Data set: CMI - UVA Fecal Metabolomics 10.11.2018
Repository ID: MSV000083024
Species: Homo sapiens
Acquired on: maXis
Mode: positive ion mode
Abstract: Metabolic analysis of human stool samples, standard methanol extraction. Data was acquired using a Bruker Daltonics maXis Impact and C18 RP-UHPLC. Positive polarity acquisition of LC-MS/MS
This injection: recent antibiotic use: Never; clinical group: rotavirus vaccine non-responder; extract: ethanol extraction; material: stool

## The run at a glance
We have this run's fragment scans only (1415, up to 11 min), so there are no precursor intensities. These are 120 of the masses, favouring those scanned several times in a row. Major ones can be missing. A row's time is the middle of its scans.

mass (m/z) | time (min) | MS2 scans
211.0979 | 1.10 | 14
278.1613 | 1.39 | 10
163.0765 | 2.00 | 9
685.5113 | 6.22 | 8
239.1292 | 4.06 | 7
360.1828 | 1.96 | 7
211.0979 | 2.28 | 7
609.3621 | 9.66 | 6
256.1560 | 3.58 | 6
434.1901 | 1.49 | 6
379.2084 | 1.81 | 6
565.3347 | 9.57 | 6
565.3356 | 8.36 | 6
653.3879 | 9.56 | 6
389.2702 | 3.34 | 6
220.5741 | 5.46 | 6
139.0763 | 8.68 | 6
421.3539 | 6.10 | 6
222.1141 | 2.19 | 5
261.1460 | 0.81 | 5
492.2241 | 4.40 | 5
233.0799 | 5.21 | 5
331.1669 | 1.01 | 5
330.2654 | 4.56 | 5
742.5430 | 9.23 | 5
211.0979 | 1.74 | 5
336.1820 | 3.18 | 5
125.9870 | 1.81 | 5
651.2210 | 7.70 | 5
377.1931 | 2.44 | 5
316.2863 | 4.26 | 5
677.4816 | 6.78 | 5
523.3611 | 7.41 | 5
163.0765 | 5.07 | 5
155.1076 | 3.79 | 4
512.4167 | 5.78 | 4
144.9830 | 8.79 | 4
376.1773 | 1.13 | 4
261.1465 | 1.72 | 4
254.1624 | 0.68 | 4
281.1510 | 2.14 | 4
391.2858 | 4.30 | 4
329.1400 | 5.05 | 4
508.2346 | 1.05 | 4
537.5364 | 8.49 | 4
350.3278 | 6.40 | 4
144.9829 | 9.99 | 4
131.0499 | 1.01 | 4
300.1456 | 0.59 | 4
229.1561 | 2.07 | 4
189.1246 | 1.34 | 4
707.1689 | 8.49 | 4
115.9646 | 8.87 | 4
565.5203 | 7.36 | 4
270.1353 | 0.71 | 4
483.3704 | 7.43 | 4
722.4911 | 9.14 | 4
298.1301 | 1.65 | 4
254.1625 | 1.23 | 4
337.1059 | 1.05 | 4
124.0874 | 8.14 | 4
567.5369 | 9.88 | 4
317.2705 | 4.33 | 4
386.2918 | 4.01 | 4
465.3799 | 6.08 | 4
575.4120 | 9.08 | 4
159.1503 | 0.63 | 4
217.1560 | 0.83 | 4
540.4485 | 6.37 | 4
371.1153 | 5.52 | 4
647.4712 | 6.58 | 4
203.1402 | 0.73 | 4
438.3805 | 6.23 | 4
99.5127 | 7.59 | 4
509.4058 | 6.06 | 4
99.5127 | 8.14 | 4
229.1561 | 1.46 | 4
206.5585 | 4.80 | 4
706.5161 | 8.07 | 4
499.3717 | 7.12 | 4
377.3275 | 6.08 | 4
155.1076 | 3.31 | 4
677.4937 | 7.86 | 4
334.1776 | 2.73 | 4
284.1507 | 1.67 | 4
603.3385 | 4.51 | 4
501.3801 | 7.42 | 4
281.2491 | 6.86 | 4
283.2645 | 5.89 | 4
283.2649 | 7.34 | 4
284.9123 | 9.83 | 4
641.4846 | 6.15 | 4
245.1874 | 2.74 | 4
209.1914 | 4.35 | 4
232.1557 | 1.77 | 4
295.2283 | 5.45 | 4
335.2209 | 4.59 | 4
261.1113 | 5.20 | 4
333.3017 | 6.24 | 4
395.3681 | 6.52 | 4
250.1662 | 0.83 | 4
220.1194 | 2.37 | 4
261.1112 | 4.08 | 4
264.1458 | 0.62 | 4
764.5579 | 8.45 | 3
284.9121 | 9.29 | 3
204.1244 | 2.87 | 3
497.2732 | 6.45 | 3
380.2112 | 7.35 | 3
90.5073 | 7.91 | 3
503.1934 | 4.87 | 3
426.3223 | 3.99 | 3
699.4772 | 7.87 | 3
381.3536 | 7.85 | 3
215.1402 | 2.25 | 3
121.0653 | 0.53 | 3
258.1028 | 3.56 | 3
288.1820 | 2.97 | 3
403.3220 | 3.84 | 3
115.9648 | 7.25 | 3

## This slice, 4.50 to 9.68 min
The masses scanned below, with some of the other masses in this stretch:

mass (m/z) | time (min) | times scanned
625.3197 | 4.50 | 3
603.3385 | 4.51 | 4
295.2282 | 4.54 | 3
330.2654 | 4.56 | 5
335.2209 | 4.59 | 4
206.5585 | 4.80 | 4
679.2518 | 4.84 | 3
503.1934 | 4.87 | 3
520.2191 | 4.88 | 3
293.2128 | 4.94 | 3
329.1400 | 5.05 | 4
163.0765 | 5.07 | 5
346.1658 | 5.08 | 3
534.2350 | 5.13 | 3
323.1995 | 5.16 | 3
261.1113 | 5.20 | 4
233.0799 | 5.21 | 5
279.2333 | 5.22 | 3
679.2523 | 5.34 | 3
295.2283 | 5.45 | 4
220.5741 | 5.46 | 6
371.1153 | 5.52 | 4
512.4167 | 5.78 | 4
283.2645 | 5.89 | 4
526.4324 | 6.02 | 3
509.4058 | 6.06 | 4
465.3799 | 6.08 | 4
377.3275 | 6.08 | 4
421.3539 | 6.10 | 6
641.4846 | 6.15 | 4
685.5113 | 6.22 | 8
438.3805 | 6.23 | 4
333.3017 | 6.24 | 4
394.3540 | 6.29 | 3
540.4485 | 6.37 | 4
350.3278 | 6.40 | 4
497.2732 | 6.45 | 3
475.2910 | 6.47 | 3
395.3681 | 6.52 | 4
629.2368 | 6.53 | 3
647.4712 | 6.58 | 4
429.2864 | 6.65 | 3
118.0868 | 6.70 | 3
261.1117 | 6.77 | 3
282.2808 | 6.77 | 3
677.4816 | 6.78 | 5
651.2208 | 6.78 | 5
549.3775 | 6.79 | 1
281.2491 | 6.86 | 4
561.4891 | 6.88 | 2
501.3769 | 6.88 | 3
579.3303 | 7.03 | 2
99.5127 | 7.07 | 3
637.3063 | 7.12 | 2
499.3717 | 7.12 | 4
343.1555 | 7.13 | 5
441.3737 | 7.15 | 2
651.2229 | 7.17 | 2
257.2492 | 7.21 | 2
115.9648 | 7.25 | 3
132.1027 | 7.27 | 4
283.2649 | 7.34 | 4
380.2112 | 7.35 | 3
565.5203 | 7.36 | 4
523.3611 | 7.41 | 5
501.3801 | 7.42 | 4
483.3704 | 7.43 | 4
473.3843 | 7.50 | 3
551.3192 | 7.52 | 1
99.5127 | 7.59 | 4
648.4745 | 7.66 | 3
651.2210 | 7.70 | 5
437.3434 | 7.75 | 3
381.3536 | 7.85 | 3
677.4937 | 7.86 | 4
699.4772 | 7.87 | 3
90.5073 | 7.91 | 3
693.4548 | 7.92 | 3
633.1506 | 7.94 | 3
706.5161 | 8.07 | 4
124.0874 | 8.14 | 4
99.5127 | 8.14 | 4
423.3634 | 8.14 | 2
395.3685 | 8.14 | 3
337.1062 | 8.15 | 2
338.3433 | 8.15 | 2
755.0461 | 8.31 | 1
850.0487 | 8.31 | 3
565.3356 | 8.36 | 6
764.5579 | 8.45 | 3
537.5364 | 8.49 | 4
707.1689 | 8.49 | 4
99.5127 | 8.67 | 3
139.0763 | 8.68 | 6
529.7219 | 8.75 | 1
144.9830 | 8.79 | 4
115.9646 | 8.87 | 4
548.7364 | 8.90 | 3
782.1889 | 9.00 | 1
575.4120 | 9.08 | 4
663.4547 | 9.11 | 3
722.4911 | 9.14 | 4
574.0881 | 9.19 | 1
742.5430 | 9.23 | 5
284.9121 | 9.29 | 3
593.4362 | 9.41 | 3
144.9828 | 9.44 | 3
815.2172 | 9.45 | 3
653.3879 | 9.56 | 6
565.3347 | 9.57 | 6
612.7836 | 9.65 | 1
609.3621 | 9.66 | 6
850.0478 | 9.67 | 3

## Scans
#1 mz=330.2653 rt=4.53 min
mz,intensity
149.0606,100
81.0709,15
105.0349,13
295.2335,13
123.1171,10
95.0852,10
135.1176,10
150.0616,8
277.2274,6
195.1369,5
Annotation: Ion formula C18H36NO4+; adduct and structure open.
Peak formulas, by exact mass:
  81.0709 = C6H9+
  95.0852 = C7H11+
  105.0349 = C7H5O+
  123.1171 = C9H15+
  135.1176 = C10H15+
  149.0606 = C9H9O2+

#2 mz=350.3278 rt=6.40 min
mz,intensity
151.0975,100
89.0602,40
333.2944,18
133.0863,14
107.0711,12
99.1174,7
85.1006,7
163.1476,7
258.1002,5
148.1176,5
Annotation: Ion C19H44NO4+, likely [M+NH4]+ of C19H40O4; structure open. Likely class: Organooxygen compounds.
Ranked candidates for C19H40O4 [M+NH4]+:
  2-[2-(2-tridecoxyethoxy)ethoxy]ethanol, CCCCCCCCCCCCCOCCOCCOCCO: 50%
  other: 50%
Peak formulas, by exact mass:
  85.1006 = C6H13+
  99.1174 = C7H15+
  107.0711 = C4H11O3+
  151.0975 = C6H15O4+

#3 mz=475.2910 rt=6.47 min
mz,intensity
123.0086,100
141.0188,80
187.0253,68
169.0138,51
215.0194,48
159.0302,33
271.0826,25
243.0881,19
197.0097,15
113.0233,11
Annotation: Ion C24H43O9+, likely [M+H]+ of C24H42O9; structure open.
Ranked candidates for C24H42O9 [M+H]+:
  CCCCOC(=O)CC(C(=O)OCCCC)C(C(=O)OCCCC)C(O)C(=O)OCCCC (in silico): 12%
  other: 88%
Peak formulas, by exact mass:
  113.0233 = C5H5O3+
  141.0188 = C6H5O4+
  159.0302 = C6H7O5+
  169.0138 = C7H5O5+
  187.0253 = C7H7O6+
  197.0097 = C8H5O6+
  215.0194 = C8H7O7+
  243.0881 = C11H15O6+

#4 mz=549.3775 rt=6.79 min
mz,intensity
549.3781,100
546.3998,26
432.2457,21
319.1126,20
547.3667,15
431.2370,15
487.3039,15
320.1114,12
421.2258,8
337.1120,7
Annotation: Formula: undetermined. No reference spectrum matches.

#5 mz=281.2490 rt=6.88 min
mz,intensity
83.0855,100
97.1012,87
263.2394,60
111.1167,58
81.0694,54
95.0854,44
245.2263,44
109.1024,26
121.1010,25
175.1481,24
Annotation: Ion C18H33O2+, likely [M+H]+ of C18H32O2; structure open. Likely class: Fatty Acyls.
Peak formulas, by exact mass:
  81.0694 = C6H9+
  83.0855 = C6H11+
  95.0854 = C7H11+
  97.1012 = C7H13+
  109.1024 = C8H13+
  111.1167 = C8H15+
  121.1010 = C9H13+
  245.2263 = C18H29+ (loss of 2 H2O)
  263.2394 = C18H31O+ (loss of H2O)

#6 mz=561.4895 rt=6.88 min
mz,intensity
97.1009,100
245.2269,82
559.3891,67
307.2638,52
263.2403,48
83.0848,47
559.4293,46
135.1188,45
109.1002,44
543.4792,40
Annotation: Comes out with scan 5, and together they fit one molecule, C18H32O2, as [M+H]+ there and [2M+H]+ here. That would make the ion C36H65O4+.

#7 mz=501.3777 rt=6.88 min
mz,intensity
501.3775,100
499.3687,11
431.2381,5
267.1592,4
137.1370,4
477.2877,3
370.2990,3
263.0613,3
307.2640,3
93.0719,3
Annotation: Formula: undetermined. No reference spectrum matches.

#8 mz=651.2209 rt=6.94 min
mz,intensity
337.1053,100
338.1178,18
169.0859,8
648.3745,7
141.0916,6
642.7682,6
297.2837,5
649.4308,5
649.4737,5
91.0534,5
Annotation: Ion formula probably C36H36NaO10+. A better scan would help confirm this.
Peak formulas, by exact mass:
  141.0916 = C8H13O2+
  169.0859 = C9H13O3+
  337.1053 = C18H18NaO5+
  338.1178 = C20H18O5+•

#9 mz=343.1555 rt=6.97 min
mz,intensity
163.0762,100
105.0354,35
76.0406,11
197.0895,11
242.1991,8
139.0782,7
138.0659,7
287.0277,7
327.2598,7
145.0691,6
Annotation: Tentatively Di(propylene glycol) dibenzoate, CC(COCC(C)OC(=O)c1ccccc1)OC(=O)c1ccccc1 (C20H22O5, [M+H]+).
Ranked candidates for C20H22O5 [M+H]+:
  Di(propylene glycol) dibenzoate, CC(COCC(C)OC(=O)c1ccccc1)OC(=O)c1ccccc1: 52%
  2-(2-benzoyloxypropoxy)propyl benzoate, CC(COC(=O)c1ccccc1)OCC(C)OC(=O)c1ccccc1: 7%
  3-(3-benzoyloxypropoxy)propyl benzoate, O=C(OCCCOCCCOC(=O)c1ccccc1)c1ccccc1: 6%
  other: 35%
Peak formulas, by exact mass:
  163.0762 = C10H11O2+

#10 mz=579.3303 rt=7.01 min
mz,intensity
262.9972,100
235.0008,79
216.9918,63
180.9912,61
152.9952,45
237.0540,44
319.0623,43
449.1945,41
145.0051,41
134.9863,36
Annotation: Ion formula probably C28H52O10P+.
Peak formulas, by exact mass:
  145.0051 = C5H6O3P+
  152.9952 = C3H6O5P+
  180.9912 = C4H6O6P+
  216.9918 = C7H6O6P+
  235.0008 = C7H8O7P+
  237.0540 = C8H14O6P+
  449.1945 = C20H34O9P+

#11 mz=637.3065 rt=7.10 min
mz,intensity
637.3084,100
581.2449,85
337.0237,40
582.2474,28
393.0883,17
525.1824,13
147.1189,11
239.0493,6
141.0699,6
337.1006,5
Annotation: Ion formula probably C33H51O8P2+.
Ranked candidates for C33H50O8P2 [M+H]+:
  CC(C)(C)c1ccc(OP2(=O)OCC3(CO2)COP(=O)(Oc2ccc(C(C)(C)C)cc2C(C)(C)C)OC3)c(C(C)(C)C)c1: 47%
  other: 53%
Peak formulas, by exact mass:
  141.0699 = C11H9+
  337.0237 = C11H15O8P2+
  337.1006 = C20H18O3P+
  393.0883 = C15H23O8P2+
  525.1824 = C25H35O8P2+
  581.2449 = C29H43O8P2+ (loss of C4H8)
  637.3084 = precursor

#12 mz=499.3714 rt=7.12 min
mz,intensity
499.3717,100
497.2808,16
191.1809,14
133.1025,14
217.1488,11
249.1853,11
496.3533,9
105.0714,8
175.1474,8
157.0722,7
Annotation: Small ions: 133.1025 C10H13+. Formula: undetermined. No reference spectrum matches.

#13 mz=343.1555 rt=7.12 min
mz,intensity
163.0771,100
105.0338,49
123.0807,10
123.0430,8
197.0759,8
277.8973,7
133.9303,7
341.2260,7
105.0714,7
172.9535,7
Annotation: Ion formula C20H23O5+; adduct and structure open. Some main peaks are unassigned, so the spectrum may be mixed.

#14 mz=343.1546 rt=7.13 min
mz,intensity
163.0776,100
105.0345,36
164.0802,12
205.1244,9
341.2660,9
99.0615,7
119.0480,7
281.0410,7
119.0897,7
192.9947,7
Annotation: Ion formula C20H23O5+; adduct and structure open. A better scan would help confirm this. Some main peaks are unassigned, so the spectrum may be mixed.

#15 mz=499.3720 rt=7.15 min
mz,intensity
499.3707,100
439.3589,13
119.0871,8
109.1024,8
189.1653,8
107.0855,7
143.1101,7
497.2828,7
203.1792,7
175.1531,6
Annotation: Small ions: 109.1024 C8H13+, 107.0855 C8H11+. Formula: undetermined. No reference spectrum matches.

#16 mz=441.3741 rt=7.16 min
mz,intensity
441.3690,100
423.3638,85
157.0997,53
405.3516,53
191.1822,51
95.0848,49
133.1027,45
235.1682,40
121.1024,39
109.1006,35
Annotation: Losses from the precursor: H2O to 423.3638, 2 H2O to 405.3516. Small ions: 121.1024 C9H13+. Formula: undetermined. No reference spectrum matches.

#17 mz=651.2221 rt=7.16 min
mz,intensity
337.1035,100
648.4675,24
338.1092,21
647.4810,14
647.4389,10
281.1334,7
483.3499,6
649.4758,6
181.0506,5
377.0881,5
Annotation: Ion formula probably C36H36NaO10+.
Peak formulas, by exact mass:
  181.0506 = C9H9O4+
  281.1334 = C22H17+
  377.0881 = C18H17O9+

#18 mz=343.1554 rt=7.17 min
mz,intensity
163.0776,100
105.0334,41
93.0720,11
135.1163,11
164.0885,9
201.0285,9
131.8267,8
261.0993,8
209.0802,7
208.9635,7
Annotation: Ion formula probably C20H23O5+. Some main peaks are unassigned, so the spectrum may be mixed.

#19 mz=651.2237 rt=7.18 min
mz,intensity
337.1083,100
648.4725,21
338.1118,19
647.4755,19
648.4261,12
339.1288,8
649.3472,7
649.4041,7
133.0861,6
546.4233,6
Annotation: Ion formula probably C36H36NaO10+.
Peak formulas, by exact mass:
  337.1083 = C20H17O5+

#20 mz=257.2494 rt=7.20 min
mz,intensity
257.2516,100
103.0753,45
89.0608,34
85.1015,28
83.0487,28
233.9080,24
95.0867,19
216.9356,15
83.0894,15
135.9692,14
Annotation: Small ions: 89.0608 C4H9O2+, 85.1015 C6H13+. Possible markers: 89.0608 (polyethylene glycol unit). Formula candidates: C16H33O2+, score 0.45. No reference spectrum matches.

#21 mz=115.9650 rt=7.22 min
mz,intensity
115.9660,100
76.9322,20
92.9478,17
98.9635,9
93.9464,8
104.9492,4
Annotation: Likely inorganic or metal-containing ion.

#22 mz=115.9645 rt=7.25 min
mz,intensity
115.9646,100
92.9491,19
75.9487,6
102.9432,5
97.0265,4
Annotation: Likely inorganic or metal-containing ion.

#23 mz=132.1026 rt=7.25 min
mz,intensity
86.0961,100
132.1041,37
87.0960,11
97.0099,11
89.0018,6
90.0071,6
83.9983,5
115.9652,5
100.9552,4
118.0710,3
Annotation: [M+H]+ of C6H13NO2; a weak lead is Leucine, CC(C)CC(N)C(=O)O or something close to it.
Peak formulas, by exact mass:
  86.0961 = C5H12N+ (loss of CH2O2)

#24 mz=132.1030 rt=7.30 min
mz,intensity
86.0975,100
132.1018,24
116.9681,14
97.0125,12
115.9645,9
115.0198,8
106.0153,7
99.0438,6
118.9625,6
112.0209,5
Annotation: [M+H]+ of C6H13NO2; a weak lead is Leucine, CC(C)CC(N)C(=O)O or something close to it. Likely class: Carboxylic acids and derivatives.
Peak formulas, by exact mass:
  86.0975 = C5H12N+ (loss of CH2O2)
  132.1018 = precursor

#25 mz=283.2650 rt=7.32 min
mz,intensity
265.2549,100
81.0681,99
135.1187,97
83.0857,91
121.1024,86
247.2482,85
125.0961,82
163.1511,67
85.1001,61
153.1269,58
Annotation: Ion formula C18H35O2+; adduct and structure open. May be an in-source fragment. Some main peaks are unassigned, so the spectrum may be mixed.

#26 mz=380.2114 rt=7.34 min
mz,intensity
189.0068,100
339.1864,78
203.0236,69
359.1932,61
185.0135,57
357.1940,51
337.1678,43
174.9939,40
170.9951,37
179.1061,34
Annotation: Likely metal adduct ion.

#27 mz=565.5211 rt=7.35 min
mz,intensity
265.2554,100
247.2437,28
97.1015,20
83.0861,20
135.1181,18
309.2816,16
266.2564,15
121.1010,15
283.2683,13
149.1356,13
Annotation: Ion formula C36H69O4+; adduct and structure open. A better scan would help confirm this.

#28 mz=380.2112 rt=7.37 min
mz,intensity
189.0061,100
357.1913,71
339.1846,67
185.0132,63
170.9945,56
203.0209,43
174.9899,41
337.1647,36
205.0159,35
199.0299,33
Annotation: Likely metal adduct ion.

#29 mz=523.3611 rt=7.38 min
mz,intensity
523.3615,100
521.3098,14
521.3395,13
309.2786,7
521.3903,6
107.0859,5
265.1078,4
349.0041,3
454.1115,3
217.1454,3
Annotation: Ion formula probably C28H52NaO7+. A better scan would help confirm this.

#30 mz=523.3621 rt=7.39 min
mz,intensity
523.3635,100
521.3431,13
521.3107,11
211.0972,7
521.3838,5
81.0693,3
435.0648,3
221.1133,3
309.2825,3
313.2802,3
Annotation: Ion formula probably C28H52NaO7+. A better scan would help confirm this.

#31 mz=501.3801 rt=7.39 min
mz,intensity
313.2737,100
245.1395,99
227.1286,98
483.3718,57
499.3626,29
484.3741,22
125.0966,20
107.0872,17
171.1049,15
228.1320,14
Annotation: Ion formula probably C28H53O7+.
Peak formulas, by exact mass:
  125.0966 = C8H13O+
  227.1286 = C12H19O4+
  245.1395 = C12H21O5+
  313.2737 = C19H37O3+
  483.3718 = C28H51O6+ (loss of H2O)

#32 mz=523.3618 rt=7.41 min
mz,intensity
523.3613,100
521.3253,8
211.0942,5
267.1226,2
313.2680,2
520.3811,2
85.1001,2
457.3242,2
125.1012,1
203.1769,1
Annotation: Ion formula probably C28H52NaO7+. A better scan would help confirm this.

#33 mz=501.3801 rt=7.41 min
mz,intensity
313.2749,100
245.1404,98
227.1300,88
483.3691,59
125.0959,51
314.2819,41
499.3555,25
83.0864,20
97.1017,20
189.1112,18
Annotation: Ion formula probably C28H53O7+.
Peak formulas, by exact mass:
  83.0864 = C6H11+
  97.1017 = C7H13+
  125.0959 = C8H13O+
  227.1300 = C12H19O4+
  245.1404 = C12H21O5+
  313.2749 = C19H37O3+
  483.3691 = C28H51O6+ (loss of H2O)

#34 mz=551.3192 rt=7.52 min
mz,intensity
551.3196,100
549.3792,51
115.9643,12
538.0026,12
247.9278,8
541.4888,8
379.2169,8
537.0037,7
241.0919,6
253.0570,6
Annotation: Formula: undetermined. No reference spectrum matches.

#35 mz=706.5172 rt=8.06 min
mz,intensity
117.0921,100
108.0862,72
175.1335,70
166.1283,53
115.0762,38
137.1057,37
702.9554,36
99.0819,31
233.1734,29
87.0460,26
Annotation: Small ions: 117.0921 C6H13O2+, 115.0762 C6H11O2+. Formula: undetermined. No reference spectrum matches.

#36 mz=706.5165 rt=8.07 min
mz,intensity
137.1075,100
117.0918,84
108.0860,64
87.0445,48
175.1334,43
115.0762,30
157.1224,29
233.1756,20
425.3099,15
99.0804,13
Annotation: Small ions: 137.1075 C8H13N2+, 117.0918 C6H13O2+, 115.0762 C6H11O2+, 87.0445 C4H7O2+. Formula: undetermined. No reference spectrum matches.

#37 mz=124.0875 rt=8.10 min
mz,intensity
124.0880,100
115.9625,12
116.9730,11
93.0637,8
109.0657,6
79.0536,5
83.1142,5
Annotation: Ion formula C6H10N3+; adduct and structure open. A better scan would help confirm this.

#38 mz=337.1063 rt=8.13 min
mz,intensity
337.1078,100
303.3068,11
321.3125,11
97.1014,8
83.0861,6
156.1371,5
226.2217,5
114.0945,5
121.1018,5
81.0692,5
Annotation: Small ions: 121.1018 C9H13+, 97.1014 C7H13+, 83.0861 C6H11+. Formula: undetermined. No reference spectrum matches.

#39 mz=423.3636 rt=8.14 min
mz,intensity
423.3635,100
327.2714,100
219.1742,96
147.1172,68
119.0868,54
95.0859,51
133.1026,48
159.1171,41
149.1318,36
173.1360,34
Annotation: Ion formula probably C30H47O+.
Peak formulas, by exact mass:
  95.0859 = C7H11+
  119.0868 = C9H11+
  133.1026 = C10H13+
  147.1172 = C11H15+
  159.1171 = C12H15+
  219.1742 = C15H23O+
  327.2714 = C23H35O+ (loss of C7H12)
  423.3635 = precursor

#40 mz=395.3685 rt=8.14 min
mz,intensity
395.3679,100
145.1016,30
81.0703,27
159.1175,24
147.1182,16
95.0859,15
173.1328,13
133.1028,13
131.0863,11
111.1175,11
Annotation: Ion formula probably C29H47+. Likely class: Steroids and steroid derivatives.
Ranked candidates:
  Ikshusterol, CCC(CCC(C)C1CCC2C3C(O)C=C4CC(O)CCC4(C)C3CCC12C)C(C)C as [M+H-2H2O]+: 19%
  Stigmast-4-ene-3,6-diol, CCC(CCC(C)C1CCC2C3CC(O)C4=CC(O)CCC4(C)C3CCC12C)C(C)C as [M+H-2H2O]+: 4%
  CCC(CCC(C)C1CCC2C3C=CC4=CC=CCC4(C)C3CCC12C)C(C)C as [M+H]+: 4%
  other: 73%
Peak formulas, by exact mass:
  81.0703 = C6H9+
  95.0859 = C7H11+
  111.1175 = C8H15+
  131.0863 = C10H11+
  145.1016 = C11H13+
  147.1182 = C11H15+
  159.1175 = C12H15+
  173.1328 = C13H17+
  395.3679 = precursor

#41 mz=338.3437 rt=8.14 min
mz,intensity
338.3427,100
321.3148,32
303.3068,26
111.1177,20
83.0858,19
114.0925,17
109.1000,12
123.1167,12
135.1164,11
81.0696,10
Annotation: Ion C22H44NO+, likely [M+H]+ of C22H43NO; structure open.
Peak formulas, by exact mass:
  81.0696 = C6H9+
  83.0858 = C6H11+
  111.1177 = C8H15+
  114.0925 = C6H12NO+
  123.1167 = C9H15+
  135.1164 = C10H15+
  303.3068 = C22H39+ (loss of H2O + NH3)
  321.3148 = C22H41O+ (loss of NH3)
  338.3427 = precursor

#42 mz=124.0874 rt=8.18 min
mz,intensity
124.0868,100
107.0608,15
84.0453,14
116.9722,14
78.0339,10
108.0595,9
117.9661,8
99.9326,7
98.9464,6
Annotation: Ion C6H10N3+, likely [M+H]+ of C6H9N3; structure open.

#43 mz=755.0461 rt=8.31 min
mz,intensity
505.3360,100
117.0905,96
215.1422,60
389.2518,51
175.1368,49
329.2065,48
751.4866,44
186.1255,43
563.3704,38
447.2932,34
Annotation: Formula: undetermined. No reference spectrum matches.

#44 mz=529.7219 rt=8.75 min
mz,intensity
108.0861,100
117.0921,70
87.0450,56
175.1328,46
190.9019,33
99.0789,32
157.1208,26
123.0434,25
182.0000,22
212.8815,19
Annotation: Small ions: 117.0921 C6H13O2+, 87.0450 C4H7O2+. Formula: undetermined. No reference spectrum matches.

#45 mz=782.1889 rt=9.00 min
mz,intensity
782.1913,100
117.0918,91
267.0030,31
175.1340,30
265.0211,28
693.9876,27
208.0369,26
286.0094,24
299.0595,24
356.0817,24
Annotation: Small ions: 117.0918 C6H13O2+. Formula: undetermined. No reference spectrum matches.

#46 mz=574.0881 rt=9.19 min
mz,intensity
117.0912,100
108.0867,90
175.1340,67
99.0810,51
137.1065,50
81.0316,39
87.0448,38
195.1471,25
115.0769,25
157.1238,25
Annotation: Small ions: 157.1238 C9H17O2+, 99.0810 C6H11O+, 87.0448 C4H7O2+. Formula: undetermined. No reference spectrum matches.

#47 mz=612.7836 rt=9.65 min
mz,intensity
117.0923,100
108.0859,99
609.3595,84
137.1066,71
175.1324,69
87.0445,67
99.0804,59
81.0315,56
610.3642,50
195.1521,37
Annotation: Small ions: 117.0923 C6H13O2+, 87.0445 C4H7O2+. Formula: undetermined. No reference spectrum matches.

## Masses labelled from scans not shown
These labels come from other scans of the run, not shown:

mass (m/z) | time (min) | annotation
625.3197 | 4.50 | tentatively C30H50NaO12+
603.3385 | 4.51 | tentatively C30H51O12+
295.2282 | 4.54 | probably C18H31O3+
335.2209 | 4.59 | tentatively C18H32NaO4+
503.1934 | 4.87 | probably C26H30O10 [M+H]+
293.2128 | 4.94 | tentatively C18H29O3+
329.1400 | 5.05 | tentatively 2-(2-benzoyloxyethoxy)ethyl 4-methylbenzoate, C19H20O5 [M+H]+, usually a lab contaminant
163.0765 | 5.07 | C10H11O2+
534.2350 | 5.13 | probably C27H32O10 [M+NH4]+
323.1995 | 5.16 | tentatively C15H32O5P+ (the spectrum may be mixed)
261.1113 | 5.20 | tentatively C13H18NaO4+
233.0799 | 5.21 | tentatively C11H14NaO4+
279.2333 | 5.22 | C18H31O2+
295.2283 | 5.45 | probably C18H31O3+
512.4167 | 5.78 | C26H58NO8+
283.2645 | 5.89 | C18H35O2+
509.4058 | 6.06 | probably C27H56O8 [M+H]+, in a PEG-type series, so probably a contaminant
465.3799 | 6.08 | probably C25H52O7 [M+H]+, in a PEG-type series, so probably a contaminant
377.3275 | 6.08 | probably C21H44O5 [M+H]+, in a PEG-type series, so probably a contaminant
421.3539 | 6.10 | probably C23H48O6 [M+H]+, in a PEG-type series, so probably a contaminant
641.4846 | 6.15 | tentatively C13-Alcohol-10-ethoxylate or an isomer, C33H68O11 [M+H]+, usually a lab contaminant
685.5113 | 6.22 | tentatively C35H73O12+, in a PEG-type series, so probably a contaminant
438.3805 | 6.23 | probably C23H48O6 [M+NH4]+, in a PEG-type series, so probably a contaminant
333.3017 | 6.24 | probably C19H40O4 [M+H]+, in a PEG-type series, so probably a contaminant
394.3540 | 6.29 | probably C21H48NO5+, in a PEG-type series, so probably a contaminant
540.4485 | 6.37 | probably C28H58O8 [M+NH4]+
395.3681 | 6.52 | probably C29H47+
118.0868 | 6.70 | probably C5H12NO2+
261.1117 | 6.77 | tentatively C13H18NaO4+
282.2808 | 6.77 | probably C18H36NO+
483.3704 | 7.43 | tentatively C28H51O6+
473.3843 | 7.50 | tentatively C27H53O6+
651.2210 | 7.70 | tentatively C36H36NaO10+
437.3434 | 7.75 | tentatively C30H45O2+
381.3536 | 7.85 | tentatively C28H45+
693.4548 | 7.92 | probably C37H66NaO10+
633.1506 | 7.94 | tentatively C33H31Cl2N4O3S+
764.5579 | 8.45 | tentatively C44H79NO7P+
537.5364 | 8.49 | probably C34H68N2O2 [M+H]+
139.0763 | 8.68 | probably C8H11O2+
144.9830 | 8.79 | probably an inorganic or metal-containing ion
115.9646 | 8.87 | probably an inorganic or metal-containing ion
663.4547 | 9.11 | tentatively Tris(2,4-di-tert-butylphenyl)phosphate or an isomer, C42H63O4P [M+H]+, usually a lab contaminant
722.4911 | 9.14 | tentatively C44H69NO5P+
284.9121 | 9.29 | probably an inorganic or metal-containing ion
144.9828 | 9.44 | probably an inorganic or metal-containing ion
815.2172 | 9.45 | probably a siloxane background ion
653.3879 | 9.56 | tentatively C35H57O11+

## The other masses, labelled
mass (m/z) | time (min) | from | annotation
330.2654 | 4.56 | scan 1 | C18H36NO4+
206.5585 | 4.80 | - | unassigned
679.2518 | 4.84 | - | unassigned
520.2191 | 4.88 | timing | probably [M+NH4]+ of the molecule that gives 503.1934 (C26H30O10)
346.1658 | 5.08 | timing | probably [M+NH4]+ of the molecule that gives 329.1400 (tentatively 2-(2-benzoyloxyethoxy)ethyl 4-methylbenzoate), usually a lab contaminant
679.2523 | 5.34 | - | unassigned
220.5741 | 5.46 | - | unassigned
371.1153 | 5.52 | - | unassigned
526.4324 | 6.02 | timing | probably [M+NH4]+ of the molecule that gives 509.4058 (C27H56O8), in a PEG-type series, so probably a contaminant
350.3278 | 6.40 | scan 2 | probably C19H40O4 [M+NH4]+, in a PEG-type series, so probably a contaminant
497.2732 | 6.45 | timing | probably [M+Na]+ of the molecule that gives 475.2910 (C24H42O9)
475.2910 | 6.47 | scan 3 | probably C24H42O9 [M+H]+
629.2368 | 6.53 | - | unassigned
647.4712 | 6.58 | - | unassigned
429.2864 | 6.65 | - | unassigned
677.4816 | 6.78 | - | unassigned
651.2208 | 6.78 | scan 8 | tentatively C36H36NaO10+
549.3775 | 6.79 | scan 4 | unassigned
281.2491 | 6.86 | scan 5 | probably C18H32O2 [M+H]+
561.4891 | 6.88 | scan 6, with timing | probably [2M+H]+ of the molecule that gives 281.2491 (C18H32O2)
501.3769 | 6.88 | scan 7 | unassigned
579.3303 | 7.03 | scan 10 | tentatively C28H52O10P+
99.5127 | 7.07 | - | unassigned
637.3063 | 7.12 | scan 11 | tentatively C33H51O8P2+
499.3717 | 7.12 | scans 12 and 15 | unassigned
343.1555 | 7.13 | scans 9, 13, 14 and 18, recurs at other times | tentatively Di(propylene glycol) dibenzoate, C20H22O5 [M+H]+, usually a lab contaminant (perhaps background, or a peak's tail)
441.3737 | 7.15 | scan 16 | unassigned
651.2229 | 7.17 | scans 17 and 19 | tentatively C36H36NaO10+
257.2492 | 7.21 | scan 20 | unassigned
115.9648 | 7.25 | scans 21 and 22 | probably an inorganic or metal-containing ion
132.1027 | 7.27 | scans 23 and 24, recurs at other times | tentatively Leucine or an isomer, C6H13NO2 [M+H]+ (perhaps background, or a peak's tail)
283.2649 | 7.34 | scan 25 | probably C18H35O2+ (the spectrum may be mixed)
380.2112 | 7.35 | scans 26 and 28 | probably a metal adduct ion
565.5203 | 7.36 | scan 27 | probably C36H69O4+
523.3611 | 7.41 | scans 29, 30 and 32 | tentatively C28H52NaO7+
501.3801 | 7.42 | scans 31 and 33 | tentatively C28H53O7+
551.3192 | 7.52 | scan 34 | unassigned
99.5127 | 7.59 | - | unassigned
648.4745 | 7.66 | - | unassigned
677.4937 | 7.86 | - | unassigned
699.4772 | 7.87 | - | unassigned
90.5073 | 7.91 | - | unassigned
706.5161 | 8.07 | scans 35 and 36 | unassigned
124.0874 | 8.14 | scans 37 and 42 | probably C6H9N3 [M+H]+
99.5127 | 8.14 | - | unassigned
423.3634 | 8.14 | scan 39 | tentatively C30H47O+
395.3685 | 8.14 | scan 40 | tentatively C29H47+
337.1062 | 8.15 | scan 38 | unassigned
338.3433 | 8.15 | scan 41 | probably C22H43NO [M+H]+
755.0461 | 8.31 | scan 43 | unassigned
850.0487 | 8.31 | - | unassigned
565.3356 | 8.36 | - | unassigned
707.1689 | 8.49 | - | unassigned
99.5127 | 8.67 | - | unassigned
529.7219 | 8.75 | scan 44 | unassigned
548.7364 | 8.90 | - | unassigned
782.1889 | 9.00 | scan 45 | unassigned
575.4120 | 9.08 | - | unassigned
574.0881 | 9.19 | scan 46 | unassigned
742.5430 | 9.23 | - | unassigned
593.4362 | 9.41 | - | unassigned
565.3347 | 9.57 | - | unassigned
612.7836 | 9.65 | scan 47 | unassigned
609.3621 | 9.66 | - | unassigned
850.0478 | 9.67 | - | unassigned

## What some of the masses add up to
- At 4.87 min, 2 masses probably come from one molecule, C26H30O10: 503.1934 [M+H]+ and 520.2191 [M+NH4]+.
- At 5.05 min, 2 masses probably come from one molecule, tentatively 2-(2-benzoyloxyethoxy)ethyl 4-methylbenzoate (C19H20O5), usually a lab contaminant: 329.1400 [M+H]+ and 346.1658 [M+NH4]+.
- At 6.06 min, 2 masses probably come from one molecule, C27H56O8, in a PEG-type series, so probably a contaminant: 509.4058 [M+H]+ and 526.4324 [M+NH4]+.
- At 6.47 min, 2 masses probably come from one molecule, C24H42O9: 475.2910 [M+H]+ and 497.2732 [M+Na]+.
- At 6.86 min, 2 masses probably come from one molecule, C18H32O2: 281.2491 [M+H]+ and 561.4891 [2M+H]+.